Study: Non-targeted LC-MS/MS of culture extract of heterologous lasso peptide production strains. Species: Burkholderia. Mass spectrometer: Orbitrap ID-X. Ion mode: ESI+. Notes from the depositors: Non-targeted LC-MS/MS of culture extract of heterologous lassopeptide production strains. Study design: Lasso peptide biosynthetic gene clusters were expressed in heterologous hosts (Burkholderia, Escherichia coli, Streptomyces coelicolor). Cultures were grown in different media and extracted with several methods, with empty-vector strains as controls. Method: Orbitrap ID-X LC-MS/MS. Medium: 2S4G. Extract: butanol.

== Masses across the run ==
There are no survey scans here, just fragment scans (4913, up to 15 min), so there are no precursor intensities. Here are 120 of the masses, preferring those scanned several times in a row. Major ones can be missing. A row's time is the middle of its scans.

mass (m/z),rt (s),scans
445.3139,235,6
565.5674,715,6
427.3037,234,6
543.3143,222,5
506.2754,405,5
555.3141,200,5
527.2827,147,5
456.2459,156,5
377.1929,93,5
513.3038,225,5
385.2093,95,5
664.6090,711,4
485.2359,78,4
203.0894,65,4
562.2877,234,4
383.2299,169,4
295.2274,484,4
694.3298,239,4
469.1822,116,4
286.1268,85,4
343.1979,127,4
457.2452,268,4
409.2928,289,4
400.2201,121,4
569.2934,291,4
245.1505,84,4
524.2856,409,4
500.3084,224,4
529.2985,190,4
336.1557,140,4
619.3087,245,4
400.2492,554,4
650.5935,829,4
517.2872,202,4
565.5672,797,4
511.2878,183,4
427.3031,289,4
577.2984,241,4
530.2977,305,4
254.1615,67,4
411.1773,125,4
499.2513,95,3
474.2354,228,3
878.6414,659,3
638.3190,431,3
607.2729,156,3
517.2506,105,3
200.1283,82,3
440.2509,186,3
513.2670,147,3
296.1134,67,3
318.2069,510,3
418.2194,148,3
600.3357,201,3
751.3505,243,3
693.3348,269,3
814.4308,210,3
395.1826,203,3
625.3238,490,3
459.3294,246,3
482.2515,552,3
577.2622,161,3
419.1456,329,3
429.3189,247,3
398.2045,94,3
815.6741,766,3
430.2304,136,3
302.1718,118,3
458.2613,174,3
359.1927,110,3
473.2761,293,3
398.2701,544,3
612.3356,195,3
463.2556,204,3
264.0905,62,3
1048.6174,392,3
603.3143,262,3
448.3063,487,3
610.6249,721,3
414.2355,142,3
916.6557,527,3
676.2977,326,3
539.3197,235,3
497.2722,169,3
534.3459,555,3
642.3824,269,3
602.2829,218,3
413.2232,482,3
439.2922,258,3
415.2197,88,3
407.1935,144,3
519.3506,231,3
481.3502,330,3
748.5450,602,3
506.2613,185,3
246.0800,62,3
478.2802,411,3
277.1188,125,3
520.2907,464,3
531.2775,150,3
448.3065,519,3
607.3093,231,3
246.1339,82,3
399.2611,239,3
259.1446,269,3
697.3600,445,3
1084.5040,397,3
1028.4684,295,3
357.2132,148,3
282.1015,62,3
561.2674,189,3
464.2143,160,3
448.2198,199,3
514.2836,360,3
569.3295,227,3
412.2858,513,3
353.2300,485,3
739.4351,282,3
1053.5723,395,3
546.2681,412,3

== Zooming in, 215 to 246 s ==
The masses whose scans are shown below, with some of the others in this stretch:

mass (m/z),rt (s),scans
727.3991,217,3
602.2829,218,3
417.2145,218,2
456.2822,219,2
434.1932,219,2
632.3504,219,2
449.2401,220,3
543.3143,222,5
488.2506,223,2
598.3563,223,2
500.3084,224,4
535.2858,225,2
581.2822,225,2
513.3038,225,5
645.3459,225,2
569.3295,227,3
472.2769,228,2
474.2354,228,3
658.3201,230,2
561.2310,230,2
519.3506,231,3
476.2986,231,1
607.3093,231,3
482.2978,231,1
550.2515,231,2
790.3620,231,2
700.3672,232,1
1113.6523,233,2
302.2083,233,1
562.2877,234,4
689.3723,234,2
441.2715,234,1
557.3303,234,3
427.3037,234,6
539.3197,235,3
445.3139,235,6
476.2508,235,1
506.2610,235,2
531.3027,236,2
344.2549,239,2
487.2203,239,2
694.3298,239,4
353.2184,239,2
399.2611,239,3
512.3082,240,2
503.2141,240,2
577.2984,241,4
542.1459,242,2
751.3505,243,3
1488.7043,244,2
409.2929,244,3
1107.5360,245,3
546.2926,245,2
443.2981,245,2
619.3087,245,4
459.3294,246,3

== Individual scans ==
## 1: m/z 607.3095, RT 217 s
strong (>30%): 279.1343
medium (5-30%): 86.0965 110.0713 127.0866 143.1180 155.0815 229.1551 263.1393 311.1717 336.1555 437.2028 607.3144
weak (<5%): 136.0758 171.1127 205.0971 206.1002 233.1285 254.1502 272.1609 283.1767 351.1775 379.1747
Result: C28H43N6O9+; most likely C28H42N6O9 as [M+H]+. No structure assigned.
Peak assignments:
  86.0965 = C5H12N+
  110.0713 = C5H8N3+
  127.0866 = C6H11N2O+
  143.1180 = C7H15N2O+
  155.0815 = C7H11N2O2+
  229.1551 = C11H21N2O3+
  263.1393 = C14H19N2O3+
  311.1717 = C14H23N4O4+
  336.1555 = C16H22N3O5+
  437.2028 = C20H29N4O7+
  607.3144 = C28H43N6O9+ precursor

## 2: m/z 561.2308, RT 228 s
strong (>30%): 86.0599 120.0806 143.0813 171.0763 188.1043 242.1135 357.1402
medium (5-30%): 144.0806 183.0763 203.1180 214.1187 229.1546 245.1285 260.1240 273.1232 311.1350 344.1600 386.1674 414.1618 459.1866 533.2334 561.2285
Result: C25H33N6O9+; most likely C25H32N6O9 as [M+H]+. No structure assigned. Likely class: Carboxylic acids and derivatives.
Ranked candidates for C25H32N6O9 [M+H]+:
  0.22 CC1NC(=O)CNC(=O)C2CC(O)CN2C(=O)C(Cc2ccccc2)NC(=O)CNC(=O)C(CC(=O)O)NC1=O (in silico)
  0.78 none of these
Peak assignments:
  86.0599 = C4H8NO+
  120.0806 = C8H10N+
  143.0813 = C6H11N2O2+
  144.0806 = C10H10N+
  171.0763 = C7H11N2O3+
  183.0763 = C8H11N2O3+
  203.1180 = C12H15N2O+
  214.1187 = C9H16N3O3+
  229.1546 = C11H21N2O3+
  242.1135 = C10H16N3O4+
  245.1285 = C14H17N2O2+
  260.1240 = C10H18N3O5+
  273.1232 = C15H17N2O3+
  344.1600 = C18H22N3O4+
  357.1402 = C14H21N4O7+
  386.1674 = C15H24N5O7+
  414.1618 = C16H24N5O8+
  459.1866 = C22H27N4O7+
  561.2285 = C25H33N6O9+ precursor

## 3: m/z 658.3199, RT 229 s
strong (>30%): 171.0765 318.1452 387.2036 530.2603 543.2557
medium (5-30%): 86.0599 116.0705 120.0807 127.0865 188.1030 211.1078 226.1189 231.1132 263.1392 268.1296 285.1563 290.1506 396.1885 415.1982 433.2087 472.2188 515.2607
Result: C31H44N7O9+; most likely C31H43N7O9 as [M+H]+. No structure assigned.
Peak assignments:
  86.0599 = C4H8NO+
  116.0705 = C5H10NO2+
  120.0807 = C8H10N+
  127.0865 = C6H11N2O+
  171.0765 = C7H11N2O3+
  188.1030 = C7H14N3O3+
  211.1078 = C10H15N2O3+
  226.1189 = C10H16N3O3+
  231.1132 = C13H15N2O2+
  263.1392 = C14H19N2O3+
  285.1563 = C12H21N4O4+
  290.1506 = C15H20N3O3+
  387.2036 = C20H27N4O4+
  396.1885 = C17H26N5O6+
  415.1982 = C21H27N4O5+
  433.2087 = C21H29N4O6+
  472.2188 = C23H30N5O6+
  515.2607 = C25H35N6O6+
  530.2603 = C26H36N5O7+
  543.2557 = C26H35N6O7+

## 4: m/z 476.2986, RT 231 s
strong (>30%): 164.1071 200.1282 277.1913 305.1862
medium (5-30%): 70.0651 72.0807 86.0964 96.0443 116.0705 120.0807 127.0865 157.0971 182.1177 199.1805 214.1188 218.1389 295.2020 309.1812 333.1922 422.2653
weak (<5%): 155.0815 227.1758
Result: Mass differences fit 3 H2O to 422.2653. Fragments with one fitting formula: 164.1071 C10H14NO+, 157.0971 C7H13N2O2+, 127.0865 C6H11N2O+, 120.0807 C8H10N+, 116.0705 C5H10NO2+, 96.0443 C5H6NO+, 86.0964 C5H12N+, 72.0807 C4H10N+, 70.0651 C4H8N+. Possible markers: 120.0807 (phenylalanine immonium), 86.0964 (leucine or isoleucine immonium), 70.0651 (proline immonium).

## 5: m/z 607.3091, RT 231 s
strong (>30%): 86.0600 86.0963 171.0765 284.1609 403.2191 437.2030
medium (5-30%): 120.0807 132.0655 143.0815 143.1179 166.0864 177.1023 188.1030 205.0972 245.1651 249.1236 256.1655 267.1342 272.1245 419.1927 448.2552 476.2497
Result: C28H43N6O9+; most likely C28H42N6O9 as [M+H]+. No structure assigned.
Peak assignments:
  86.0600 = C4H8NO+
  86.0963 = C5H12N+
  120.0807 = C8H10N+
  132.0655 = C5H10NO3+
  143.0815 = C6H11N2O2+
  143.1179 = C7H15N2O+
  166.0864 = C9H12NO2+
  171.0765 = C7H11N2O3+
  177.1023 = C10H13N2O+
  188.1030 = C7H14N3O3+
  205.0972 = C11H13N2O2+
  245.1651 = C15H21N2O+
  249.1236 = C13H17N2O3+
  256.1655 = C12H22N3O3+
  267.1342 = C13H19N2O4+
  272.1245 = C11H18N3O5+
  284.1609 = C13H22N3O4+
  403.2191 = C17H31N4O7+
  419.1927 = C20H27N4O6+
  437.2030 = C20H29N4O7+
  476.2497 = C23H34N5O6+

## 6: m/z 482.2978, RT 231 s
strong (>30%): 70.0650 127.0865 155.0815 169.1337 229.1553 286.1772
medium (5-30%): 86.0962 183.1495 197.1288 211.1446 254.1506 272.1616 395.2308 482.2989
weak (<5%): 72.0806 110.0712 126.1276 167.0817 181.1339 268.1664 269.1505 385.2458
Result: C23H40N5O6+; most likely C23H39N5O6 as [M+H]+. No structure assigned. Likely class: Polypeptides.
Peak assignments:
  70.0650 = C4H8N+
  72.0806 = C4H10N+
  86.0962 = C5H12N+
  127.0865 = C6H11N2O+
  155.0815 = C7H11N2O2+
  167.0817 = C8H11N2O2+
  169.1337 = C9H17N2O+
  183.1495 = C10H19N2O+
  197.1288 = C10H17N2O2+
  211.1446 = C11H19N2O2+
  229.1553 = C11H21N2O3+
  254.1506 = C12H20N3O3+
  286.1772 = C13H24N3O4+
  482.2989 = C23H40N5O6+ precursor

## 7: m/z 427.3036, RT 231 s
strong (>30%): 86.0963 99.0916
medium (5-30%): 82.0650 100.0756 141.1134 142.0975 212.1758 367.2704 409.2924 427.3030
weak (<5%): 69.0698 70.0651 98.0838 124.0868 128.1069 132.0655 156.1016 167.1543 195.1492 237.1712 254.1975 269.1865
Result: [M+H]+ of leupeptin (C20H38N6O4); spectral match. CC(=O)NC(CC(C)C)C(=O)NC(CC(C)C)C(=O)NC(C=O)CCCN=C(N)N Stereochemistry is not determined.
Peak assignments:
  82.0650 = C5H8N+
  86.0963 = C5H12N+
  99.0916 = C5H11N2+
  100.0756 = C5H10NO+
  128.1069 = C7H14NO+
  141.1134 = C6H13N4+
  142.0975 = C6H12N3O+
  156.1016 = C8H14NO2+
  167.1543 = C10H19N2+
  195.1492 = C11H19N2O+
  212.1758 = C11H22N3O+
  237.1712 = C12H21N4O+
  269.1865 = C14H25N2O3+
  367.2704 = C19H35N4O3+ loss of CH4N2O
  409.2924 = C20H37N6O3+ loss of H2O
  427.3030 = C20H39N6O4+ precursor

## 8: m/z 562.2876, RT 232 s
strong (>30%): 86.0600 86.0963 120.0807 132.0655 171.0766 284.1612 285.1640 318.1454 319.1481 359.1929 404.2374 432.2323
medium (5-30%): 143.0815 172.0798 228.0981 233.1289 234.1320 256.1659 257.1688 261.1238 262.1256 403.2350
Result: C27H40N5O8+; most likely C27H39N5O8 as [M+H]+. No structure assigned.
Peak assignments:
  86.0600 = C4H8NO+
  86.0963 = C5H12N+
  120.0807 = C8H10N+
  132.0655 = C5H10NO3+
  143.0815 = C6H11N2O2+
  171.0766 = C7H11N2O3+
  228.0981 = C9H14N3O4+
  233.1289 = C13H17N2O2+
  256.1659 = C12H22N3O3+
  261.1238 = C14H17N2O3+
  284.1612 = C13H22N3O4+
  285.1640 = C22H21+
  318.1454 = C16H20N3O4+
  319.1481 = C11H21N5O6+•
  359.1929 = C15H27N4O6+
  403.2350 = C21H31N4O4+

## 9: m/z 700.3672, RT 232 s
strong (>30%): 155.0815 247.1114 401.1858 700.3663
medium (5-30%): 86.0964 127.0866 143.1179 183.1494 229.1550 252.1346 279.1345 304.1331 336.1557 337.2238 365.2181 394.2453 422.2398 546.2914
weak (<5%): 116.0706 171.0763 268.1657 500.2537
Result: Tentative formulas, best first: C40H48F2N5O4+ 0.39; C37H49F3N5O5+ 0.14. Fragments with one fitting formula: 155.0815 C7H11N2O2+, 143.1179 C7H15N2O+, 127.0866 C6H11N2O+, 86.0964 C5H12N+.

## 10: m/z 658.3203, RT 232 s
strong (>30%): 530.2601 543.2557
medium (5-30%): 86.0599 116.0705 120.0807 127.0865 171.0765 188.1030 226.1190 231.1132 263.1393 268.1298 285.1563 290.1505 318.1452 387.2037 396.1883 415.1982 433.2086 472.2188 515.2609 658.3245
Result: C31H44N7O9+; most likely C31H43N7O9 as [M+H]+. No structure assigned. Likely class: Polypeptides.
Peak assignments:
  86.0599 = C4H8NO+
  116.0705 = C5H10NO2+
  120.0807 = C8H10N+
  127.0865 = C6H11N2O+
  171.0765 = C7H11N2O3+
  188.1030 = C7H14N3O3+
  226.1190 = C10H16N3O3+
  231.1132 = C13H15N2O2+
  263.1393 = C14H19N2O3+
  285.1563 = C12H21N4O4+
  290.1505 = C15H20N3O3+
  387.2037 = C20H27N4O4+
  396.1883 = C17H26N5O6+
  415.1982 = C21H27N4O5+
  433.2086 = C21H29N4O6+
  472.2188 = C23H30N5O6+
  515.2609 = C25H35N6O6+
  530.2601 = C26H36N5O7+
  543.2557 = C26H35N6O7+
  658.3245 = C31H44N7O9+ precursor

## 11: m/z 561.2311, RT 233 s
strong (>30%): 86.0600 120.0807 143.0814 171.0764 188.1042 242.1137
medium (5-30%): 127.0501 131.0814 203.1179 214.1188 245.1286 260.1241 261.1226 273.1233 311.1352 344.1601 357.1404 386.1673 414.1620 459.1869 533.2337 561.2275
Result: C25H33N6O9+; most likely C25H32N6O9 as [M+H]+. No structure assigned.
Ranked candidates for C25H32N6O9 [M+H]+:
  0.22 CC1NC(=O)CNC(=O)C2CC(O)CN2C(=O)C(Cc2ccccc2)NC(=O)CNC(=O)C(CC(=O)O)NC1=O (in silico)
  0.78 none of these
Peak assignments:
  86.0600 = C4H8NO+
  120.0807 = C8H10N+
  127.0501 = C5H7N2O2+
  131.0814 = C5H11N2O2+
  143.0814 = C6H11N2O2+
  171.0764 = C7H11N2O3+
  203.1179 = C12H15N2O+
  214.1188 = C9H16N3O3+
  242.1137 = C10H16N3O4+
  245.1286 = C14H17N2O2+
  260.1241 = C10H18N3O5+
  261.1226 = C14H17N2O3+
  273.1233 = C15H17N2O3+
  311.1352 = C13H19N4O5+
  344.1601 = C18H22N3O4+
  357.1404 = C14H21N4O7+
  386.1673 = C15H24N5O7+
  414.1620 = C16H24N5O8+
  459.1869 = C22H27N4O7+
  533.2337 = C24H33N6O8+ loss of CO
  561.2275 = C25H33N6O9+ precursor

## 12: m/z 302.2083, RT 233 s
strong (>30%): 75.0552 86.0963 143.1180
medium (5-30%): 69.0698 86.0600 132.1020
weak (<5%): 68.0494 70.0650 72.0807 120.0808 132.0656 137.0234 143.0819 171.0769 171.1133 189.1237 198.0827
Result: C14H28N3O4+; most likely C14H27N3O4 as [M+H]+. No structure assigned.
Ranked candidates for C14H27N3O4 [M+H]+:
  0.17 Gly-Ile-Ile, CCC(C)C(NC(=O)C(NC(=O)CN)C(C)CC)C(=O)O
  0.05 Gly-Leu-Ile, CCC(C)C(NC(=O)C(CC(C)C)NC(=O)CN)C(=O)O
  0.04 Gly-Ile-Leu, CCC(C)C(NC(=O)CN)C(=O)NC(CC(C)C)C(=O)O
  0.74 none of these
Peak assignments:
  69.0698 = C5H9+
  75.0552 = C2H7N2O+
  86.0600 = C4H8NO+
  86.0963 = C5H12N+
  132.1020 = C6H14NO2+
  143.0819 = C6H11N2O2+
  143.1180 = C7H15N2O+

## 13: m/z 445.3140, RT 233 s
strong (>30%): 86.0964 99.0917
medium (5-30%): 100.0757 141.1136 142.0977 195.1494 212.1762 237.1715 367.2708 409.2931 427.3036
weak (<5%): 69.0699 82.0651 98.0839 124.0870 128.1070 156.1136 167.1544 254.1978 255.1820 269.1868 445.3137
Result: C20H41N6O5+; most likely C20H40N6O5 as [M+H]+. No structure assigned.
Peak assignments:
  82.0651 = C5H8N+
  86.0964 = C5H12N+
  99.0917 = C5H11N2+
  100.0757 = C5H10NO+
  128.1070 = C7H14NO+
  141.1136 = C6H13N4+
  142.0977 = C6H12N3O+
  195.1494 = C11H19N2O+
  212.1762 = C11H22N3O+
  237.1715 = C12H21N4O+
  367.2708 = C19H35N4O3+ loss of CH6N2O2
  409.2931 = C20H37N6O3+ loss of 2 H2O
  427.3036 = C20H39N6O4+ loss of H2O
  445.3137 = C20H41N6O5+ precursor

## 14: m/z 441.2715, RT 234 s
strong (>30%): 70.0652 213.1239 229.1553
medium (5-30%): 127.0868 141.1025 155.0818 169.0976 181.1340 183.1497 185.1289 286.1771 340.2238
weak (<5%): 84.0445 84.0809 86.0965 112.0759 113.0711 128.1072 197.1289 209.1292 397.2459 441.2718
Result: C21H37N4O6+; most likely C21H36N4O6 as [M+H]+. No structure assigned.
Peak assignments:
  70.0652 = C4H8N+
  127.0868 = C6H11N2O+
  128.1072 = C7H14NO+
  141.1025 = C7H13N2O+
  155.0818 = C7H11N2O2+
  169.0976 = C8H13N2O2+
  181.1340 = C10H17N2O+
  183.1497 = C10H19N2O+
  185.1289 = C9H17N2O2+
  209.1292 = C11H17N2O2+
  213.1239 = C10H17N2O3+
  229.1553 = C11H21N2O3+
  286.1771 = C13H24N3O4+
  340.2238 = C17H30N3O4+
  441.2718 = C21H37N4O6+ precursor

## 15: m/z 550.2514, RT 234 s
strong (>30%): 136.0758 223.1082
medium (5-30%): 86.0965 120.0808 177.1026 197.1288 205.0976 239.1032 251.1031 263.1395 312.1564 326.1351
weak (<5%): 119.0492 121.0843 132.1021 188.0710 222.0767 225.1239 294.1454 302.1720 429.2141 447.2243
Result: C25H36N5O9+; most likely C25H35N5O9 as [M+H]+. No structure assigned.
Ranked candidates for C25H35N5O9 [M+H]+:
  0.12 CC(C)CC(NC(=O)C1CCC(=O)N1)C(=O)NC(CO)C(=O)NC(Cc1ccc(O)cc1)C(=O)NCC(=O)O (in silico)
  0.04 CCC(C)C(NC(=O)C1CCC(=O)N1)C(=O)NC(CO)C(=O)NC(Cc1ccc(O)cc1)C(=O)NCC(=O)O (in silico)
  0.84 none of these
Peak assignments:
  86.0965 = C5H12N+
  120.0808 = C8H10N+
  136.0758 = C8H10NO+
  177.1026 = C10H13N2O+
  197.1288 = C10H17N2O2+
  205.0976 = C11H13N2O2+
  223.1082 = C11H15N2O3+
  225.1239 = C11H17N2O3+
  239.1032 = C11H15N2O4+
  251.1031 = C12H15N2O4+
  263.1395 = C14H19N2O3+
  312.1564 = C14H22N3O5+
  326.1351 = C14H20N3O6+
  429.2141 = C22H29N4O5+

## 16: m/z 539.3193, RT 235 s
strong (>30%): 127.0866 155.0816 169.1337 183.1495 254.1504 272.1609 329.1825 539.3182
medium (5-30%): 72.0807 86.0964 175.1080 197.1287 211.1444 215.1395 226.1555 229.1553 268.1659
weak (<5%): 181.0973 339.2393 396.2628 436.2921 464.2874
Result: C25H43N6O7+; most likely C25H42N6O7 as [M+H]+. No structure assigned.
Peak assignments:
  72.0807 = C4H10N+
  86.0964 = C5H12N+
  127.0866 = C6H11N2O+
  155.0816 = C7H11N2O2+
  169.1337 = C9H17N2O+
  175.1080 = C7H15N2O3+
  181.0973 = C9H13N2O2+
  183.1495 = C10H19N2O+
  197.1287 = C10H17N2O2+
  211.1444 = C11H19N2O2+
  215.1395 = C10H19N2O3+
  226.1555 = C11H20N3O2+
  229.1553 = C11H21N2O3+
  254.1504 = C12H20N3O3+
  268.1659 = C13H22N3O3+
  272.1609 = C12H22N3O4+
  329.1825 = C14H25N4O5+
  339.2393 = C17H31N4O3+
  436.2921 = C22H38N5O4+
  464.2874 = C23H38N5O5+ loss of C2H5NO2
  539.3182 = C25H43N6O7+ precursor

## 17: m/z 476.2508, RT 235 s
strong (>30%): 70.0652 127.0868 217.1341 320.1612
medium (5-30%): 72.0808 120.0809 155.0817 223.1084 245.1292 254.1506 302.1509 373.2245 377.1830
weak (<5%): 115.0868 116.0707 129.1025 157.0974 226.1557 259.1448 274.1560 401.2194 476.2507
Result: C23H34N5O6+; most likely C23H33N5O6 as [M+H]+. No structure assigned. Likely class: Polypeptides.
Ranked candidates for C23H33N5O6 [M+H]+:
  0.18 CC(C)C(NC(=O)CN)C(=O)N1CCCC1C(=O)NCC(=O)NC(Cc1ccccc1)C(=O)O (in silico)
  0.82 none of these
Peak assignments:
  70.0652 = C4H8N+
  72.0808 = C4H10N+
  120.0809 = C8H10N+
  127.0868 = C6H11N2O+
  155.0817 = C7H11N2O2+
  217.1341 = C13H17N2O+
  223.1084 = C11H15N2O3+
  245.1292 = C14H17N2O2+
  254.1506 = C12H20N3O3+
  274.1560 = C15H20N3O2+
  302.1509 = C16H20N3O3+
  320.1612 = C16H22N3O4+
  373.2245 = C20H29N4O3+
  377.1830 = C18H25N4O5+ loss of C5H9NO
  476.2507 = C23H34N5O6+ precursor

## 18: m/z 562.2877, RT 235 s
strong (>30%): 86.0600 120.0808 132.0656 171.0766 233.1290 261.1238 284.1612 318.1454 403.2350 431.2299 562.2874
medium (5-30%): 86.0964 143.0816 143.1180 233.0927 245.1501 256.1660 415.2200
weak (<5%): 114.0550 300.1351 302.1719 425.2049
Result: C27H40N5O8+; most likely C27H39N5O8 as [M+H]+. No structure assigned.
Peak assignments:
  86.0600 = C4H8NO+
  86.0964 = C5H12N+
  120.0808 = C8H10N+
  132.0656 = C5H10NO3+
  143.0816 = C6H11N2O2+
  143.1180 = C7H15N2O+
  171.0766 = C7H11N2O3+
  233.0927 = C12H13N2O3+
  233.1290 = C13H17N2O2+
  245.1501 = C11H21N2O4+
  256.1660 = C12H22N3O3+
  261.1238 = C14H17N2O3+
  284.1612 = C13H22N3O4+
  300.1351 = C16H18N3O3+
  318.1454 = C16H20N3O4+
  403.2350 = C21H31N4O4+
  415.2200 = C18H31N4O7+
  431.2299 = C22H31N4O5+
  562.2874 = C27H40N5O8+ precursor

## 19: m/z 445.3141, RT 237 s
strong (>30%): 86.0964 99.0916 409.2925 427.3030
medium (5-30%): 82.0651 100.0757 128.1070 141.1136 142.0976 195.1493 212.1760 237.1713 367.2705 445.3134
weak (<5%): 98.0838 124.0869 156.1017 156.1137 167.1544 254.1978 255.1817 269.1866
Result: C20H41N6O5+; most likely C20H40N6O5 as [M+H]+. No structure assigned.
Peak assignments:
  82.0651 = C5H8N+
  86.0964 = C5H12N+
  99.0916 = C5H11N2+
  100.0757 = C5H10NO+
  128.1070 = C7H14NO+
  141.1136 = C6H13N4+
  142.0976 = C6H12N3O+
  167.1544 = C10H19N2+
  195.1493 = C11H19N2O+
  212.1760 = C11H22N3O+
  237.1713 = C12H21N4O+
  367.2705 = C19H35N4O3+ loss of CH6N2O2
  409.2925 = C20H37N6O3+ loss of 2 H2O
  427.3030 = C20H39N6O4+ loss of H2O
  445.3134 = C20H41N6O5+ precursor

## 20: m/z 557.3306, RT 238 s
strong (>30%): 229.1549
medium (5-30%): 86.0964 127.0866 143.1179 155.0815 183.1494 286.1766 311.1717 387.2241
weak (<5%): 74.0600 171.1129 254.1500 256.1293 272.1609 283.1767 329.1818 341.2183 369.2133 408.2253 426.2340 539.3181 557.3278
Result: C25H45N6O8+; most likely C25H44N6O8 as [M+H]+. No structure assigned.
Peak assignments:
  86.0964 = C5H12N+
  127.0866 = C6H11N2O+
  143.1179 = C7H15N2O+
  155.0815 = C7H11N2O2+
  171.1129 = C8H15N2O2+
  183.1494 = C10H19N2O+
  229.1549 = C11H21N2O3+
  286.1766 = C13H24N3O4+
  311.1717 = C14H23N4O4+
  387.2241 = C17H31N4O6+
  557.3278 = C25H45N6O8+ precursor

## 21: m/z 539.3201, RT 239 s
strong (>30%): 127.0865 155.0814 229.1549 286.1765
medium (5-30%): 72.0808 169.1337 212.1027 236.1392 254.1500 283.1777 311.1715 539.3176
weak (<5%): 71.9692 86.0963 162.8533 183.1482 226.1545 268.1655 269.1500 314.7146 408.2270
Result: Comes out with scan 20, and the two masses fit one molecule, C25H44N6O8, as [M+H]+ there and [M+H-H2O]+ here. So this ion is probably C25H43N6O7+.
Peak assignments:
  72.0808 = C4H10N+
  127.0865 = C6H11N2O+
  155.0814 = C7H11N2O2+
  169.1337 = C9H17N2O+
  212.1027 = C9H14N3O3+
  226.1545 = C11H20N3O2+
  229.1549 = C11H21N2O3+
  236.1392 = C12H18N3O2+
  254.1500 = C12H20N3O3+
  286.1765 = C13H24N3O4+
  311.1715 = C14H23N4O4+
  539.3176 = C25H43N6O7+ precursor

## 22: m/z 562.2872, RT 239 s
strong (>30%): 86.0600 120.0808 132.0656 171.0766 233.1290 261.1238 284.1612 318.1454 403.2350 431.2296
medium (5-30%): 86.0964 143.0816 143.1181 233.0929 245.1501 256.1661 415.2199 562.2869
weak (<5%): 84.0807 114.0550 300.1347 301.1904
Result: C27H40N5O8+; most likely C27H39N5O8 as [M+H]+. No structure assigned.
Peak assignments:
  86.0600 = C4H8NO+
  86.0964 = C5H12N+
  120.0808 = C8H10N+
  132.0656 = C5H10NO3+
  143.0816 = C6H11N2O2+
  143.1181 = C7H15N2O+
  171.0766 = C7H11N2O3+
  233.0929 = C12H13N2O3+
  233.1290 = C13H17N2O2+
  245.1501 = C11H21N2O4+
  256.1661 = C12H22N3O3+
  261.1238 = C14H17N2O3+
  284.1612 = C13H22N3O4+
  318.1454 = C16H20N3O4+
  403.2350 = C21H31N4O4+
  415.2199 = C18H31N4O7+
  431.2296 = C22H31N4O5+
  562.2869 = C27H40N5O8+ precursor

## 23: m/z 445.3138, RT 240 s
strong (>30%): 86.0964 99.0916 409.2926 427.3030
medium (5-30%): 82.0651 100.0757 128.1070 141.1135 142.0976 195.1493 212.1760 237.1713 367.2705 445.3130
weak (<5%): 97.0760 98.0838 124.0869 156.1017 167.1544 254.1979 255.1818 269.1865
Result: C20H41N6O5+; most likely C20H40N6O5 as [M+H]+. No structure assigned.
Peak assignments:
  82.0651 = C5H8N+
  86.0964 = C5H12N+
  99.0916 = C5H11N2+
  100.0757 = C5H10NO+
  128.1070 = C7H14NO+
  141.1135 = C6H13N4+
  142.0976 = C6H12N3O+
  167.1544 = C10H19N2+
  195.1493 = C11H19N2O+
  212.1760 = C11H22N3O+
  237.1713 = C12H21N4O+
  269.1865 = C14H25N2O3+
  367.2705 = C19H35N4O3+ loss of CH6N2O2
  409.2926 = C20H37N6O3+ loss of 2 H2O
  427.3030 = C20H39N6O4+ loss of H2O
  445.3130 = C20H41N6O5+ precursor

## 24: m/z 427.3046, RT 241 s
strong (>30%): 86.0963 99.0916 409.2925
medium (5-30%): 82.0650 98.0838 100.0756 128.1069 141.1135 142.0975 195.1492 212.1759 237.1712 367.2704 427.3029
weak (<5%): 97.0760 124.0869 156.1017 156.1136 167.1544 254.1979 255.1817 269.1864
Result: Elutes with scan 13, and together they fit one molecule, C20H40N6O5, as [M+H]+ there and [M+H-H2O]+ here. Going by this scan only: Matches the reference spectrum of leupeptin. Formula C20H38N6O4, ion [M+H]+, structure CC(=O)NC(CC(C)C)C(=O)NC(CC(C)C)C(=O)NC(C=O)CCCN=C(N)N. Stereochemistry is not determined.
Peak assignments:
  82.0650 = C5H8N+
  86.0963 = C5H12N+
  99.0916 = C5H11N2+
  100.0756 = C5H10NO+
  128.1069 = C7H14NO+
  141.1135 = C6H13N4+
  142.0975 = C6H12N3O+
  156.1017 = C8H14NO2+
  167.1544 = C10H19N2+
  195.1492 = C11H19N2O+
  212.1759 = C11H22N3O+
  237.1712 = C12H21N4O+
  269.1864 = C14H25N2O3+
  367.2704 = C19H35N4O3+ loss of CH4N2O
  409.2925 = C20H37N6O3+ loss of H2O
  427.3029 = C20H39N6O4+ precursor

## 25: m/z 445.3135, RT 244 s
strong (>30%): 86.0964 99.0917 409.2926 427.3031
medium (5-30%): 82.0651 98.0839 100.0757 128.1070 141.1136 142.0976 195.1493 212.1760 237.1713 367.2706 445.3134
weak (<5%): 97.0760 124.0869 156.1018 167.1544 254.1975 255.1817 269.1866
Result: C20H41N6O5+; most likely C20H40N6O5 as [M+H]+. No structure assigned.
Peak assignments:
  82.0651 = C5H8N+
  86.0964 = C5H12N+
  99.0917 = C5H11N2+
  100.0757 = C5H10NO+
  128.1070 = C7H14NO+
  141.1136 = C6H13N4+
  142.0976 = C6H12N3O+
  167.1544 = C10H19N2+
  195.1493 = C11H19N2O+
  212.1760 = C11H22N3O+
  237.1713 = C12H21N4O+
  269.1866 = C14H25N2O3+
  367.2706 = C19H35N4O3+ loss of CH6N2O2
  409.2926 = C20H37N6O3+ loss of 2 H2O
  427.3031 = C20H39N6O4+ loss of H2O
  445.3134 = C20H41N6O5+ precursor

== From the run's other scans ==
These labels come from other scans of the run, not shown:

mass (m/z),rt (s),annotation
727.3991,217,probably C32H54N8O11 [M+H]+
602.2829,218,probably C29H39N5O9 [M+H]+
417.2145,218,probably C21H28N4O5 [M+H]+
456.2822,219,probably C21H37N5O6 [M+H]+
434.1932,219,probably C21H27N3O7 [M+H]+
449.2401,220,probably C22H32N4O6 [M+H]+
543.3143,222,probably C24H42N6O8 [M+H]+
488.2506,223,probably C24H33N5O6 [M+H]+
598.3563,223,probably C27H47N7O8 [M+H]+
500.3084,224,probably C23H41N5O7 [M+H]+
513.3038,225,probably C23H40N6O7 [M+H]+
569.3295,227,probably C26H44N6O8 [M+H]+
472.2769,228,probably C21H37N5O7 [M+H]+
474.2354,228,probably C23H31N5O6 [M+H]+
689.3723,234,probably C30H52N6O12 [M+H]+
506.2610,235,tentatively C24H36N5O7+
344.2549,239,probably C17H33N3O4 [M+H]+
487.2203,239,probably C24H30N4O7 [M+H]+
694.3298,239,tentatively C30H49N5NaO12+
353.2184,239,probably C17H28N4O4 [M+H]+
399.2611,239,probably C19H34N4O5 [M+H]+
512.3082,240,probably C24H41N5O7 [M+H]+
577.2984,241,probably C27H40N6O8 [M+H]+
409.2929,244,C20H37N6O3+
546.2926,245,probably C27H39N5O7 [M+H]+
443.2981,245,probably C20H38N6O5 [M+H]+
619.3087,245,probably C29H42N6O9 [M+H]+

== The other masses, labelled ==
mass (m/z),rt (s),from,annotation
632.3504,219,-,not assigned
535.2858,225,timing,probably [M+Na]+ of the molecule that gives 513.3038 (C23H40N6O7)
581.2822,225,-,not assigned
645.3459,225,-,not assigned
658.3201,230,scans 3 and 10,probably C31H43N7O9 [M+H]+
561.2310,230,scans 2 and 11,probably C25H32N6O9 [M+H]+
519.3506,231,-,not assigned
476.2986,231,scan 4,not assigned
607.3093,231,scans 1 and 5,probably C28H42N6O9 [M+H]+
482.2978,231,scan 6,probably C23H39N5O6 [M+H]+
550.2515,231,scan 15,probably C25H35N5O9 [M+H]+
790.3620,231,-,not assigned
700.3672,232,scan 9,not assigned
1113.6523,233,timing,probably [2M+H]+ of the molecule that gives 557.3303 (C25H44N6O8)
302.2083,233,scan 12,probably C14H27N3O4 [M+H]+
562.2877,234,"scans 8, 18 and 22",probably C27H39N5O8 [M+H]+
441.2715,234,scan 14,probably C21H36N4O6 [M+H]+
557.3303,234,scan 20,probably C25H44N6O8 [M+H]+
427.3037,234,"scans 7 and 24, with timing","putatively leupeptin or an isomer, C20H38N6O4 [M+H]+, though it may just be [M+H-H2O]+ of the molecule that gives 445.3139 (C20H40N6O5)"
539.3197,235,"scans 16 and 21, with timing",probably [M+H-H2O]+ of the molecule that gives 557.3303 (C25H44N6O8)
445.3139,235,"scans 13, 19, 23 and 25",probably C20H40N6O5 [M+H]+
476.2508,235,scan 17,probably C23H33N5O6 [M+H]+
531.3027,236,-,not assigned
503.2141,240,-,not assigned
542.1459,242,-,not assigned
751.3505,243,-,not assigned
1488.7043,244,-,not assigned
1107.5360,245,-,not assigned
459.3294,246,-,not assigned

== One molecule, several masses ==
- At 225 s, 2 masses probably come from one molecule, C23H40N6O7: 513.3038 [M+H]+ and 535.2858 [M+Na]+.
- At 234 s, 3 masses probably come from one molecule, C25H44N6O8: 557.3303 [M+H]+, 539.3197 [M+H-H2O]+ and 1113.6523 [2M+H]+.